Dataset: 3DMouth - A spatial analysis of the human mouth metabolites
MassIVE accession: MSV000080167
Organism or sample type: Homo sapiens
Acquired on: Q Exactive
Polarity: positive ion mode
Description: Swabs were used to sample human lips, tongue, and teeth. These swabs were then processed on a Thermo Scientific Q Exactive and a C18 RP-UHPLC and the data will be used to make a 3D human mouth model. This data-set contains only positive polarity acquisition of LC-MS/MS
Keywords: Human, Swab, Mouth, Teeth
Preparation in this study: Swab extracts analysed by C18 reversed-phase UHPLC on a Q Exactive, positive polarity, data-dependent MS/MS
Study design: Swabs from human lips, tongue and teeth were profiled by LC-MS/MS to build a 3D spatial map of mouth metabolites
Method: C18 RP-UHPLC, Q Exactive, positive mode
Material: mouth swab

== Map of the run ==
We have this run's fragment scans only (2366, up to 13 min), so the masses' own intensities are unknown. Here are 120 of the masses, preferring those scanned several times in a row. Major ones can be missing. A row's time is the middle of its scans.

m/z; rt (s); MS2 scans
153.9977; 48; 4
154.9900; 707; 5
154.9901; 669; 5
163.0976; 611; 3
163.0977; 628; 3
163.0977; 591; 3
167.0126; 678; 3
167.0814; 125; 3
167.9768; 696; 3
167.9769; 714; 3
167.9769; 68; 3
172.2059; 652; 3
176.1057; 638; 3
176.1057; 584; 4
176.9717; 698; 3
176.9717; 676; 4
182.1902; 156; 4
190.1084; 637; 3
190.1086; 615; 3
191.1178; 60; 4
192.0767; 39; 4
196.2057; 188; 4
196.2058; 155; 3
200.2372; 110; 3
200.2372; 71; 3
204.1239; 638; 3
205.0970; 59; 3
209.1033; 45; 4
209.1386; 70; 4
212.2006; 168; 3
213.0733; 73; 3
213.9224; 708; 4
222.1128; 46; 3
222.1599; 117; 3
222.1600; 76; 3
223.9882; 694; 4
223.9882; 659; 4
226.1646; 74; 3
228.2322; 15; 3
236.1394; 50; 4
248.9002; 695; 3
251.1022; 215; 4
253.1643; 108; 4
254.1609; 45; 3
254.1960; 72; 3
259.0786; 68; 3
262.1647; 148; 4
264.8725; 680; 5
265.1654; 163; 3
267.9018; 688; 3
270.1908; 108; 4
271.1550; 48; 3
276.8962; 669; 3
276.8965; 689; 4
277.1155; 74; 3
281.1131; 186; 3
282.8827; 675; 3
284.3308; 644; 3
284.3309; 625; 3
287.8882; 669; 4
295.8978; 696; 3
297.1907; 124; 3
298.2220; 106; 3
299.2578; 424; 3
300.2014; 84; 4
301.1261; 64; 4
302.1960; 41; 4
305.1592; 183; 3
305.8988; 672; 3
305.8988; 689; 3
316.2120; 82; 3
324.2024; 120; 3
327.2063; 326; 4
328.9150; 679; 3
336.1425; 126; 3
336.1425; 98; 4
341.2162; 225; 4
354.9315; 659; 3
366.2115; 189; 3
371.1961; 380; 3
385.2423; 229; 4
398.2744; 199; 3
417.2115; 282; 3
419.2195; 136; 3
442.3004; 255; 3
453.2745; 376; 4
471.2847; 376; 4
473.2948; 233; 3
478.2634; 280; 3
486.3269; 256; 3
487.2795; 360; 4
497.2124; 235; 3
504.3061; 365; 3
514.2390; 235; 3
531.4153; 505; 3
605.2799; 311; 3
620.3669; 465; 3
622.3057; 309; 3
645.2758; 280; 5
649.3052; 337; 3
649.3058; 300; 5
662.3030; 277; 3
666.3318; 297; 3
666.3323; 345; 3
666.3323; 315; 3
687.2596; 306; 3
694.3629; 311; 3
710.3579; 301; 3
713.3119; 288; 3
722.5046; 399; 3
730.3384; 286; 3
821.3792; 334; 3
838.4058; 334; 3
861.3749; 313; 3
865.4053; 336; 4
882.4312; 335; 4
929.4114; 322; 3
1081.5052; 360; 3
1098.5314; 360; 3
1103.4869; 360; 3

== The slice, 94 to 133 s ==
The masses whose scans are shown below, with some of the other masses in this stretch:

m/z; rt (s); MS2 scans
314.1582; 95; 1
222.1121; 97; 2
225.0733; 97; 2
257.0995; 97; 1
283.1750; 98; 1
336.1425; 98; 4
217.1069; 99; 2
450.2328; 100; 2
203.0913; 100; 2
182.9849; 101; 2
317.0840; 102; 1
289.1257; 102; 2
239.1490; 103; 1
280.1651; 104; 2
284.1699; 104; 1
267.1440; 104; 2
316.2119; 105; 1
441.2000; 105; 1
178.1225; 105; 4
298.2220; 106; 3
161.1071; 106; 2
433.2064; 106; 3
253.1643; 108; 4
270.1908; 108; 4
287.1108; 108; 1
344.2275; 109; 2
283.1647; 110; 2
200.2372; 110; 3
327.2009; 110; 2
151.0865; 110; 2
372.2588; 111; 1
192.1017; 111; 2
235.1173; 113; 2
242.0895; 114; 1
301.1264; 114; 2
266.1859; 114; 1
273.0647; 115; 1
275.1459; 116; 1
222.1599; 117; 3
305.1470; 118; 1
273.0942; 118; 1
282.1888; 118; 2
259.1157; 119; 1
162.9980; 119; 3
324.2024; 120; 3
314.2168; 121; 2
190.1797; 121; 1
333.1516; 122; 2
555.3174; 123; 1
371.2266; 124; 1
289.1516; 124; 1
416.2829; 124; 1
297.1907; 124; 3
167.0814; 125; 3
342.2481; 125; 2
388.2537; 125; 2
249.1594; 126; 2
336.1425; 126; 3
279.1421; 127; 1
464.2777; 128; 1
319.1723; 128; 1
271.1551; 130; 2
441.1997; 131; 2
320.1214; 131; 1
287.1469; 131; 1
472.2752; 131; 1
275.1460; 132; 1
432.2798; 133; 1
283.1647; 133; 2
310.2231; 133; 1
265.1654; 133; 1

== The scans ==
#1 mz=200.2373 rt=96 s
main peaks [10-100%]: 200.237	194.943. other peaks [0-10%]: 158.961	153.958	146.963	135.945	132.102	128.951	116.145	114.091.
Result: Ion formula probably C13H30N+. A better scan would help confirm this.

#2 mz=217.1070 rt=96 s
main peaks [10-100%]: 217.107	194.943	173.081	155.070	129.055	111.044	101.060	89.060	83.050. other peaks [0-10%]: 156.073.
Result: Fragment formulas: 173.081 C8H13O4+, 129.055 C6H9O3+, 111.044 C6H7O2+, 83.050 C5H7O+. [M+H]+ of C10H16O5; a weak lead is Lactone G (AA-DEG), O=C1CCCCC(=O)OCCOCCO1 or something close to it.
Chance of each structure for C10H16O5 [M+H]+:
Lactone G (AA-DEG), O=C1CCCCC(=O)OCCOCCO1 (0.45)
something else (0.55)

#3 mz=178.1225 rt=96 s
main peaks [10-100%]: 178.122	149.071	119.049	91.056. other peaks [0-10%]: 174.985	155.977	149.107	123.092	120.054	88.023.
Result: Losses from the precursor: C3H9N to 119.049. Peaks explained: 119.049 C8H7O+, 91.056 C7H7+. Ion formula probably C11H16NO+.

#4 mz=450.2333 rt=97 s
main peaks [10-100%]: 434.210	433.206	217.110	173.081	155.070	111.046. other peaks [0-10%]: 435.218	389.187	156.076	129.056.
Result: Losses from the precursor: NH3 to 433.206. Fragments: 433.206 C20H33O10+, 173.081 C8H13O4+, 129.056 C6H9O3+, 111.046 C6H7O2+. Likely 1,4,7,14,17,20-hexaoxacyclohexacosane-8,13,21,26-tetrone, O=C1CCCCC(=O)OCCOCCOC(=O)CCCCC(=O)OCCOCCO1 (C20H32O10, [M+NH4]+). Likely class: Carboxylic acids and derivatives.
Chance of each structure for C20H32O10 [M+NH4]+:
1,4,7,14,17,20-hexaoxacyclohexacosane-8,13,21,26-tetrone, O=C1CCCCC(=O)OCCOCCOC(=O)CCCCC(=O)OCCOCCO1 (0.74)
something else (0.26)

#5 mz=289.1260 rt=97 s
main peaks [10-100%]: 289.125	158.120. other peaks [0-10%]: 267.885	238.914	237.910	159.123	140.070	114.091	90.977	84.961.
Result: Ion formula probably C11H22NaO7+. This ion alone may not settle the call.

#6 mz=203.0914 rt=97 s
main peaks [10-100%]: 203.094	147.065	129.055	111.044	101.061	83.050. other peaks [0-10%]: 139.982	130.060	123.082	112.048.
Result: Peaks explained: 129.055 C6H9O3+, 111.044 C6H7O2+, 101.061 C5H9O2+. C9H15O5+; most likely C9H14O5 as [M+H]+. No structure assigned.
Chance of each structure:
6-(2,3-dihydroxypropoxy)-6-oxohexanoic acid, O=C(O)CCCCC(=O)OCC(O)CO as [M+H-H2O]+ (0.09)
6-(oxiran-2-ylmethoxy)-6-oxohexanoic acid, O=C(O)CCCCC(=O)OCC1CO1 as [M+H]+ (0.03)
O=C1CCCCC(=O)OCC(O)CO1 as [M+H]+ (in silico) (0.03)
something else (0.85)

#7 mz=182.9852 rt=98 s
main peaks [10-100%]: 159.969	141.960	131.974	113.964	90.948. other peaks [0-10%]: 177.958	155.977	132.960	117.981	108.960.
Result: Reads as inorganic or metal-containing ion.

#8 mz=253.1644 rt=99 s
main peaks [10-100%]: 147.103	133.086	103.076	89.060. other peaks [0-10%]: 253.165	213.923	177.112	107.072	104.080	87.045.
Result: Fragments: 147.103 C7H15O3+, 103.076 C5H11O2+, 89.060 C4H9O2+, 87.045 C4H7O2+. Likely 2,5,8,11,14-Pentaoxahexadecan-16-ol, COCCOCCOCCOCCOCCO or a close isomer (C11H24O6, [M+H]+).
Chance of each structure for C11H24O6 [M+H]+:
2,5,8,11,14-Pentaoxahexadecan-16-ol, COCCOCCOCCOCCOCCO (0.42)
something else (0.58)

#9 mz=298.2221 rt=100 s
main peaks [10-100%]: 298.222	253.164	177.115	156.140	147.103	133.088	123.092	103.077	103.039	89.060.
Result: Losses from the precursor: C2H7N to 253.164. Fragments: 253.164 C11H25O6+, 147.103 C7H15O3+, 103.077 C5H11O2+, 89.060 C4H9O2+. Ion formula probably C13H32NO6+.

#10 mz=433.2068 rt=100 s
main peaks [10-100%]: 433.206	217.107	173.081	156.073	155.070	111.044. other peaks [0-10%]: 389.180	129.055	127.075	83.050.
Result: Assigned product ions: 217.107 C10H17O5+, 173.081 C8H13O4+. [M+H]+ of C20H32O10; best candidate, uncertain: 1,4,7,14,17,20-hexaoxacyclohexacosane-8,13,21,26-tetrone, O=C1CCCCC(=O)OCCOCCOC(=O)CCCCC(=O)OCCOCCO1. Likely class: Carboxylic acids and derivatives.
Chance of each structure for C20H32O10 [M+H]+:
1,4,7,14,17,20-hexaoxacyclohexacosane-8,13,21,26-tetrone, O=C1CCCCC(=O)OCCOCCOC(=O)CCCCC(=O)OCCOCCO1 (0.67)
something else (0.33)

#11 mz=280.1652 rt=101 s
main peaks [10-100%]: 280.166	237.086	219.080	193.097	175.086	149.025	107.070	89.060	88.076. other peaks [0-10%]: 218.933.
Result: Peaks explained: 193.097 C10H13N2O2+, 88.076 C4H10NO+. Ion formula probably C14H22N3O3+.

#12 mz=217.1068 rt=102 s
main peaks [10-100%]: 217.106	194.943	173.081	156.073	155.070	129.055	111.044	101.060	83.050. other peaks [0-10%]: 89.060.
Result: Fragment formulas: 173.081 C8H13O4+, 129.055 C6H9O3+, 111.044 C6H7O2+, 101.060 C5H9O2+, 89.060 C4H9O2+, 83.050 C5H7O+. [M+H]+ of C10H16O5; a weak lead is Lactone G (AA-DEG), O=C1CCCCC(=O)OCCOCCO1 or something close to it.
Chance of each structure for C10H16O5 [M+H]+:
Lactone G (AA-DEG), O=C1CCCCC(=O)OCCOCCO1 (0.45)
something else (0.55)

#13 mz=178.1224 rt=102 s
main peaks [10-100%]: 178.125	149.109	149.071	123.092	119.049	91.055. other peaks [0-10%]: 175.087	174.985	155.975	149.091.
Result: Losses from the precursor: C3H9N to 119.049. Assigned product ions: 119.049 C8H7O+, 91.055 C7H7+. C11H16NO+; most likely C11H15NO as [M+H]+. No structure assigned.

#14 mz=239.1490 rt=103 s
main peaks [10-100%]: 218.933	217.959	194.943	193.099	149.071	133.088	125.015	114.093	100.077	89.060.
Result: Ion formula probably C10H23O6+. Possibly formed in the source.

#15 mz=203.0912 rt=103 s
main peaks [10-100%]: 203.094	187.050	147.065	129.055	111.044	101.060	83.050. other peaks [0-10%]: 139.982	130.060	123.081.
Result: Assigned product ions: 147.065 C6H11O4+, 129.055 C6H9O3+, 111.044 C6H7O2+, 101.060 C5H9O2+. C9H15O5+; most likely C9H14O5 as [M+H]+. No structure assigned.
Chance of each structure:
6-(2,3-dihydroxypropoxy)-6-oxohexanoic acid, O=C(O)CCCCC(=O)OCC(O)CO as [M+H-H2O]+ (0.09)
6-(oxiran-2-ylmethoxy)-6-oxohexanoic acid, O=C(O)CCCCC(=O)OCC1CO1 as [M+H]+ (0.03)
O=C1CCCCC(=O)OCC(O)CO1 as [M+H]+ (in silico) (0.03)
something else (0.85)

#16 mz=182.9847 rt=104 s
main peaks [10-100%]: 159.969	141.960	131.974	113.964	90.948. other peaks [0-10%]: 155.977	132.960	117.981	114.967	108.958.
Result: Reads as inorganic or metal-containing ion.

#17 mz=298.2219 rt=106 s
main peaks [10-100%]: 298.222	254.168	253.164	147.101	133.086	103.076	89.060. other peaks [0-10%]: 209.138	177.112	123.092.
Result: Losses from the precursor: C2H7N to 253.164. Peaks explained: 253.164 C11H25O6+, 103.076 C5H11O2+, 89.060 C4H9O2+. Ion formula probably C13H32NO6+.

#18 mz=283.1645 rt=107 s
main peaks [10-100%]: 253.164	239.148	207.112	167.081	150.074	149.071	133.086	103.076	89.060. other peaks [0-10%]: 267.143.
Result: Fragments: 207.112 C11H15N2O2+, 149.071 C8H9N2O+. Ion formula probably C14H23N2O4+.

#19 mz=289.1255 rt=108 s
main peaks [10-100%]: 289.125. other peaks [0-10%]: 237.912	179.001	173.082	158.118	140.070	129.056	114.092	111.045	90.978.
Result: Ion formula C11H22NaO7+; adduct and structure open. This ion alone may not settle the call.

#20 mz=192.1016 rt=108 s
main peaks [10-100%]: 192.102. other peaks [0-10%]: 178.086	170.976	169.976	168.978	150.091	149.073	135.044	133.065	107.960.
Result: Losses from the precursor: C2H2O to 150.091. Ion formula probably C11H14NO2+. A better scan would help confirm this.

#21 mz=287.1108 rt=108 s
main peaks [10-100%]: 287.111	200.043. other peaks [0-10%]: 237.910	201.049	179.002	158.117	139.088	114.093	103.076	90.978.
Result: C12H16N4NaO3+; most likely C12H16N4O3 as [M+Na]+. No structure assigned. This ion alone may not settle the call.

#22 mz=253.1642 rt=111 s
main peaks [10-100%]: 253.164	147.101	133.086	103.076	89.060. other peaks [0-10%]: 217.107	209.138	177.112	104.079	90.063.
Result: Peaks explained: 177.112 C8H17O4+, 147.101 C7H15O3+, 103.076 C5H11O2+, 89.060 C4H9O2+. Likely 2,5,8,11,14-Pentaoxahexadecan-16-ol, COCCOCCOCCOCCOCCO or a close isomer (C11H24O6, [M+H]+). Likely class: Organooxygen compounds.
Chance of each structure for C11H24O6 [M+H]+:
2,5,8,11,14-Pentaoxahexadecan-16-ol, COCCOCCOCCOCCOCCO (0.42)
something else (0.58)

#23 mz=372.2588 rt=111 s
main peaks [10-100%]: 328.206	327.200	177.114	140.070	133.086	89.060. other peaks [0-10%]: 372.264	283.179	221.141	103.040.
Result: Losses from the precursor: C2H7N to 327.200. Ion formula C16H38NO8+; adduct and structure open. Likely class: Organooxygen compounds. A better scan would help confirm this.

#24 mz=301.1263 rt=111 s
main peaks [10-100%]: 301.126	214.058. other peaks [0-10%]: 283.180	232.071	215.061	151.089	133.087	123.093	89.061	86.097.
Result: C13H18N4NaO3+; most likely C13H18N4O3 as [M+Na]+. No structure assigned. This ion alone may not settle the call.

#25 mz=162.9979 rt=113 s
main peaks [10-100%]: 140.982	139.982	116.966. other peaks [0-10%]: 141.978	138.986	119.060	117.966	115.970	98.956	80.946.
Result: Reads as inorganic or metal-containing ion.

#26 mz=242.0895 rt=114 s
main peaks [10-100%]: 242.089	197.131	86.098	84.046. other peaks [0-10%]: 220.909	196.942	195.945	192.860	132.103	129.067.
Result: Ion formula C11H13N3NaO2+; adduct and structure open. This ion alone may not settle the call.

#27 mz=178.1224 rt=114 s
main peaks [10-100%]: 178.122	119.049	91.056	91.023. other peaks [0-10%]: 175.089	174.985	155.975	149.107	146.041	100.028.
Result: Losses from the precursor: C3H9N to 119.049. Ion formula C11H16NO+; adduct and structure open. A better scan would help confirm this.

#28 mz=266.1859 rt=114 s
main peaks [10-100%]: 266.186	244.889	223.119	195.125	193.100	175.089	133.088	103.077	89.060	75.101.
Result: Ion formula C14H24N3O2+; adduct and structure open. A better scan would help confirm this.

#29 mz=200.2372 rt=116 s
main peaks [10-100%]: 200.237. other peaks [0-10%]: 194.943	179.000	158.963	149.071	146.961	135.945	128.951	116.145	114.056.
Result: Ion formula probably C13H30N+.

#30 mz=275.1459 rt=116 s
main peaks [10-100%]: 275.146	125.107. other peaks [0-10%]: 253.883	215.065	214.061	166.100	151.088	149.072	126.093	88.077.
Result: Ion formula probably C11H24NaO6+. This ion alone may not settle the call.

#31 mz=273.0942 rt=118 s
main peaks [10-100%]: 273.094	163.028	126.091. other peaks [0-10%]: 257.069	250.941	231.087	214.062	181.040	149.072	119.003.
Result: Ion formula C10H18NaO7+; adduct and structure open. This ion alone may not settle the call.

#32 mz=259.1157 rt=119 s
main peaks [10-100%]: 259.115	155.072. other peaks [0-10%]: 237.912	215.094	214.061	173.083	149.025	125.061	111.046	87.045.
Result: C10H20NaO6+; most likely C10H20O6 as [M+Na]+. No structure assigned. This ion alone may not settle the call.

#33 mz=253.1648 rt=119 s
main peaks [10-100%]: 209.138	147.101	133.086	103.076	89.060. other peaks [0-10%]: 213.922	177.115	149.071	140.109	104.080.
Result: Fragment formulas: 209.138 C9H21O5+, 147.101 C7H15O3+, 103.076 C5H11O2+, 89.060 C4H9O2+. [M+H]+ of C11H24O6; a weak lead is 2,5,8,11,14-Pentaoxahexadecan-16-ol, COCCOCCOCCOCCOCCO or something close to it.
Chance of each structure for C11H24O6 [M+H]+:
2,5,8,11,14-Pentaoxahexadecan-16-ol, COCCOCCOCCOCCOCCO (0.23)
something else (0.77)

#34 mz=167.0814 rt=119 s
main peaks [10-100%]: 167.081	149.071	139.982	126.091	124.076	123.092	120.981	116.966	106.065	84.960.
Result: Losses from the precursor: H2O to 149.071, HNCO to 124.076, CO2 to 123.092. C8H11N2O2+; most likely C8H10N2O2 as [M+H]+. No structure assigned.

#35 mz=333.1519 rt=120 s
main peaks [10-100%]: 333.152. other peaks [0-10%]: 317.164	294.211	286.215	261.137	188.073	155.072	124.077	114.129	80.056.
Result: Ion formula probably C13H26NaO8+. A better scan would help confirm this.

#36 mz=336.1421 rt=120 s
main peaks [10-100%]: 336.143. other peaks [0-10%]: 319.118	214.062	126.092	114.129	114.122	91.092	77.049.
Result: Losses from the precursor: NH3 to 319.118. Ion formula probably C16H19N5NaO2+. A better scan would help confirm this.

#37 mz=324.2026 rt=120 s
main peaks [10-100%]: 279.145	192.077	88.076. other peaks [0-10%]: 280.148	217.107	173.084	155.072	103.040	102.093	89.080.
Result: Losses from the precursor: C2H7N to 279.145. Ion formula C14H30NO7+; adduct and structure open. A better scan would help confirm this.

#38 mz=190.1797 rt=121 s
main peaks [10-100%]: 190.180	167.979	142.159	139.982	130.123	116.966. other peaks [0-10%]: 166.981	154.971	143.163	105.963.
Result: Fragment formulas: 142.159 C9H20N+, 130.123 C7H16NO+. C10H24NO2+; most likely C10H23NO2 as [M+H]+. No structure assigned.

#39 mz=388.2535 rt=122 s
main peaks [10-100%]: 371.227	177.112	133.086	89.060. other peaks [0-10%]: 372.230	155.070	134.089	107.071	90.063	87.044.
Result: Losses from the precursor: NH3 to 371.227. Likely Octaethylene glycol, OCCOCCOCCOCCOCCOCCOCCOCCO (C16H34O9, [M+NH4]+). Likely class: Organooxygen compounds.
Chance of each structure for C16H34O9 [M+NH4]+:
Octaethylene glycol, OCCOCCOCCOCCOCCOCCOCCOCCO (0.90)
something else (0.10)

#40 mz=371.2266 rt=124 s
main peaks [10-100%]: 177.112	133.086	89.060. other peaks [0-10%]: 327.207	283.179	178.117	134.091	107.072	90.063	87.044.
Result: Appears at about the same time as scan 39, and the two masses fit one molecule, C16H34O9, as [M+NH4]+ there and [M+H]+ here. Assigned ions: 177.112 C8H17O4+, 89.060 C4H9O2+, 87.044 C4H7O2+. [M+H]+ of C16H34O9: Octaethylene glycol, OCCOCCOCCOCCOCCOCCOCCOCCO. Likely class: Organooxygen compounds.
Chance of each structure for C16H34O9 [M+H]+:
Octaethylene glycol, OCCOCCOCCOCCOCCOCCOCCOCCO (0.92)
something else (0.08)

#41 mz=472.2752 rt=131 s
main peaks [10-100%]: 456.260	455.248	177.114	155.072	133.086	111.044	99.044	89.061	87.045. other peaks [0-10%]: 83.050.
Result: Losses from the precursor: NH3 to 455.248. Ion formula C20H42NO11+; adduct and structure open. A better scan would help confirm this.

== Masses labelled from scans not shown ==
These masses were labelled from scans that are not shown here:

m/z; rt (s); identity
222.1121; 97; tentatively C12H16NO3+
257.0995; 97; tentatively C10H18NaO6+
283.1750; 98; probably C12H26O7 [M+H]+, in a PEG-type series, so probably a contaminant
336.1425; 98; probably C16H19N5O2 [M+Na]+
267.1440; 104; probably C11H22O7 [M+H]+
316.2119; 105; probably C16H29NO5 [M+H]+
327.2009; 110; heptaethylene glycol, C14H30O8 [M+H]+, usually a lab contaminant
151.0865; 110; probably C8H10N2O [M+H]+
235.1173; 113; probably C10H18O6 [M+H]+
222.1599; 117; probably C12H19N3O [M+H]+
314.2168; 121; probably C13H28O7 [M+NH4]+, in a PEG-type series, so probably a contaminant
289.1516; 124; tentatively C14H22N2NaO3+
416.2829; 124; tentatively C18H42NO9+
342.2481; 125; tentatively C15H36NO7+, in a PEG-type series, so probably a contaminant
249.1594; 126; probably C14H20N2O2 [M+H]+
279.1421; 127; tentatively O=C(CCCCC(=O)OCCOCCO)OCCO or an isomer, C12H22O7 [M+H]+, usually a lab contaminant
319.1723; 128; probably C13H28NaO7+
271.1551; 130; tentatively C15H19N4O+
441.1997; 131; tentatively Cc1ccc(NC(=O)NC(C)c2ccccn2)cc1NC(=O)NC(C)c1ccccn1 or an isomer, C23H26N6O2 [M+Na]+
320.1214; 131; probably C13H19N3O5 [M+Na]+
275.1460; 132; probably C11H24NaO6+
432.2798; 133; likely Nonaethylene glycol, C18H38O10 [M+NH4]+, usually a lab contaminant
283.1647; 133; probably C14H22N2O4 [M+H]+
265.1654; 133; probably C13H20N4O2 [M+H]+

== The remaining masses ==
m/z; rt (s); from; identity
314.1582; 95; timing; probably [M+H]+ of the molecule that gives 336.1425 (C16H19N5O2)
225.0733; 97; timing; probably [M+Na]+ of the molecule that gives 203.0913 (C9H14O5)
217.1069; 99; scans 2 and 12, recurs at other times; tentatively Lactone G (AA-DEG) or an isomer, C10H16O5 [M+H]+, usually a lab contaminant (perhaps background, or a peak's tail)
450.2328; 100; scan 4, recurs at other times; likely 1,4,7,14,17,20-hexaoxacyclohexacosane-8,13,21,26-tetrone, C20H32O10 [M+NH4]+, usually a lab contaminant (perhaps background, or a peak's tail)
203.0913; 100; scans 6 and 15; probably C9H14O5 [M+H]+
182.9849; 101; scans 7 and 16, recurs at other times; probably an inorganic or metal-containing ion (perhaps background, or a peak's tail)
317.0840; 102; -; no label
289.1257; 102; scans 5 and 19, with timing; probably [M+Na]+ of the molecule that gives 267.1440 (C11H22O7)
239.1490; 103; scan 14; tentatively C10H23O6+, in a PEG-type series, so probably a contaminant
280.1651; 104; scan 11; tentatively C14H22N3O3+
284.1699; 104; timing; probably [M+NH4]+ of the molecule that gives 267.1440 (C11H22O7)
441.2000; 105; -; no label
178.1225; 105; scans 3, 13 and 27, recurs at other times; probably C11H15NO [M+H]+ (perhaps background, or a peak's tail)
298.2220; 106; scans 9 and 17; tentatively C13H32NO6+, in a PEG-type series, so probably a contaminant
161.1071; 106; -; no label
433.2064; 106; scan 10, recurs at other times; tentatively 1,4,7,14,17,20-hexaoxacyclohexacosane-8,13,21,26-tetrone, C20H32O10 [M+H]+, usually a lab contaminant (perhaps background, or a peak's tail)
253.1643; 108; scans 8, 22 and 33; likely 2,5,8,11,14-Pentaoxahexadecan-16-ol or an isomer, C11H24O6 [M+H]+, usually a lab contaminant
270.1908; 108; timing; probably [M+NH4]+ of the molecule that gives 253.1643 (likely 2,5,8,11,14-Pentaoxahexadecan-16-ol or an isomer), usually a lab contaminant
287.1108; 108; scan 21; probably C12H16N4O3 [M+Na]+
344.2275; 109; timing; probably [M+NH4]+ of the molecule that gives 327.2009 (heptaethylene glycol), usually a lab contaminant
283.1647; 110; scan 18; tentatively C14H23N2O4+
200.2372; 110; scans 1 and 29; tentatively C13H30N+
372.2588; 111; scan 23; probably C16H38NO8+
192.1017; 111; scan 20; tentatively C11H14NO2+
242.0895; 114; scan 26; probably C11H13N3NaO2+
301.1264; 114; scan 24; probably C13H18N4O3 [M+Na]+
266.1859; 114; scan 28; probably C14H24N3O2+
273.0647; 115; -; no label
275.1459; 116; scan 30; tentatively C11H24NaO6+
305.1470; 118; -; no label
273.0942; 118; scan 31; probably C10H18NaO7+
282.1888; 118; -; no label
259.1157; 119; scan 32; probably C10H20O6 [M+Na]+
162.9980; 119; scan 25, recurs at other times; probably an inorganic or metal-containing ion (perhaps background, or a peak's tail)
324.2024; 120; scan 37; probably C14H30NO7+
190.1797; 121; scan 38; probably C10H23NO2 [M+H]+
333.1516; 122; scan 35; tentatively C13H26NaO8+
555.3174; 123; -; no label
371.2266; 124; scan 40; Octaethylene glycol, C16H34O9 [M+H]+, usually a lab contaminant
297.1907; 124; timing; probably [M+H]+ of the molecule that gives 314.2168 (C13H28O7), in a PEG-type series, so probably a contaminant
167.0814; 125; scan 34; probably C8H10N2O2 [M+H]+
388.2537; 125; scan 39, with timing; probably [M+NH4]+ of the molecule that gives 371.2266 (Octaethylene glycol), usually a lab contaminant
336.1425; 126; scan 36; tentatively C16H19N5NaO2+
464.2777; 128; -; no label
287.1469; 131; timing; probably [M+Na]+ of the molecule that gives 265.1654 (C13H20N4O2)
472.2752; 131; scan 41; probably C20H42NO11+
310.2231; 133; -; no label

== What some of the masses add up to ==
- At 98 s, 2 masses probably come from one molecule, C16H19N5O2: 336.1425 [M+Na]+ and 314.1582 [M+H]+.
- At 100 s, 2 masses probably come from one molecule, C9H14O5: 203.0913 [M+H]+ and 225.0733 [M+Na]+.
- At 104 s, 3 masses probably come from one molecule, C11H22O7: 267.1440 [M+H]+, 289.1257 [M+Na]+ and 284.1699 [M+NH4]+.
- At 108 s, 2 masses probably come from one molecule, likely 2,5,8,11,14-Pentaoxahexadecan-16-ol or an isomer (C11H24O6), usually a lab contaminant: 253.1643 [M+H]+ and 270.1908 [M+NH4]+.
- At 110 s, 2 masses probably come from one molecule, heptaethylene glycol (C14H30O8), usually a lab contaminant: 327.2009 [M+H]+ and 344.2275 [M+NH4]+.
- At 121 s, 2 masses probably come from one molecule, C13H28O7, in a PEG-type series, so probably a contaminant: 314.2168 [M+NH4]+ and 297.1907 [M+H]+.
- At 124 s, 2 masses probably come from one molecule, Octaethylene glycol (C16H34O9), usually a lab contaminant: 371.2266 [M+H]+ and 388.2537 [M+NH4]+.
- At 133 s, 2 masses probably come from one molecule, C13H20N4O2: 265.1654 [M+H]+ and 287.1469 [M+Na]+.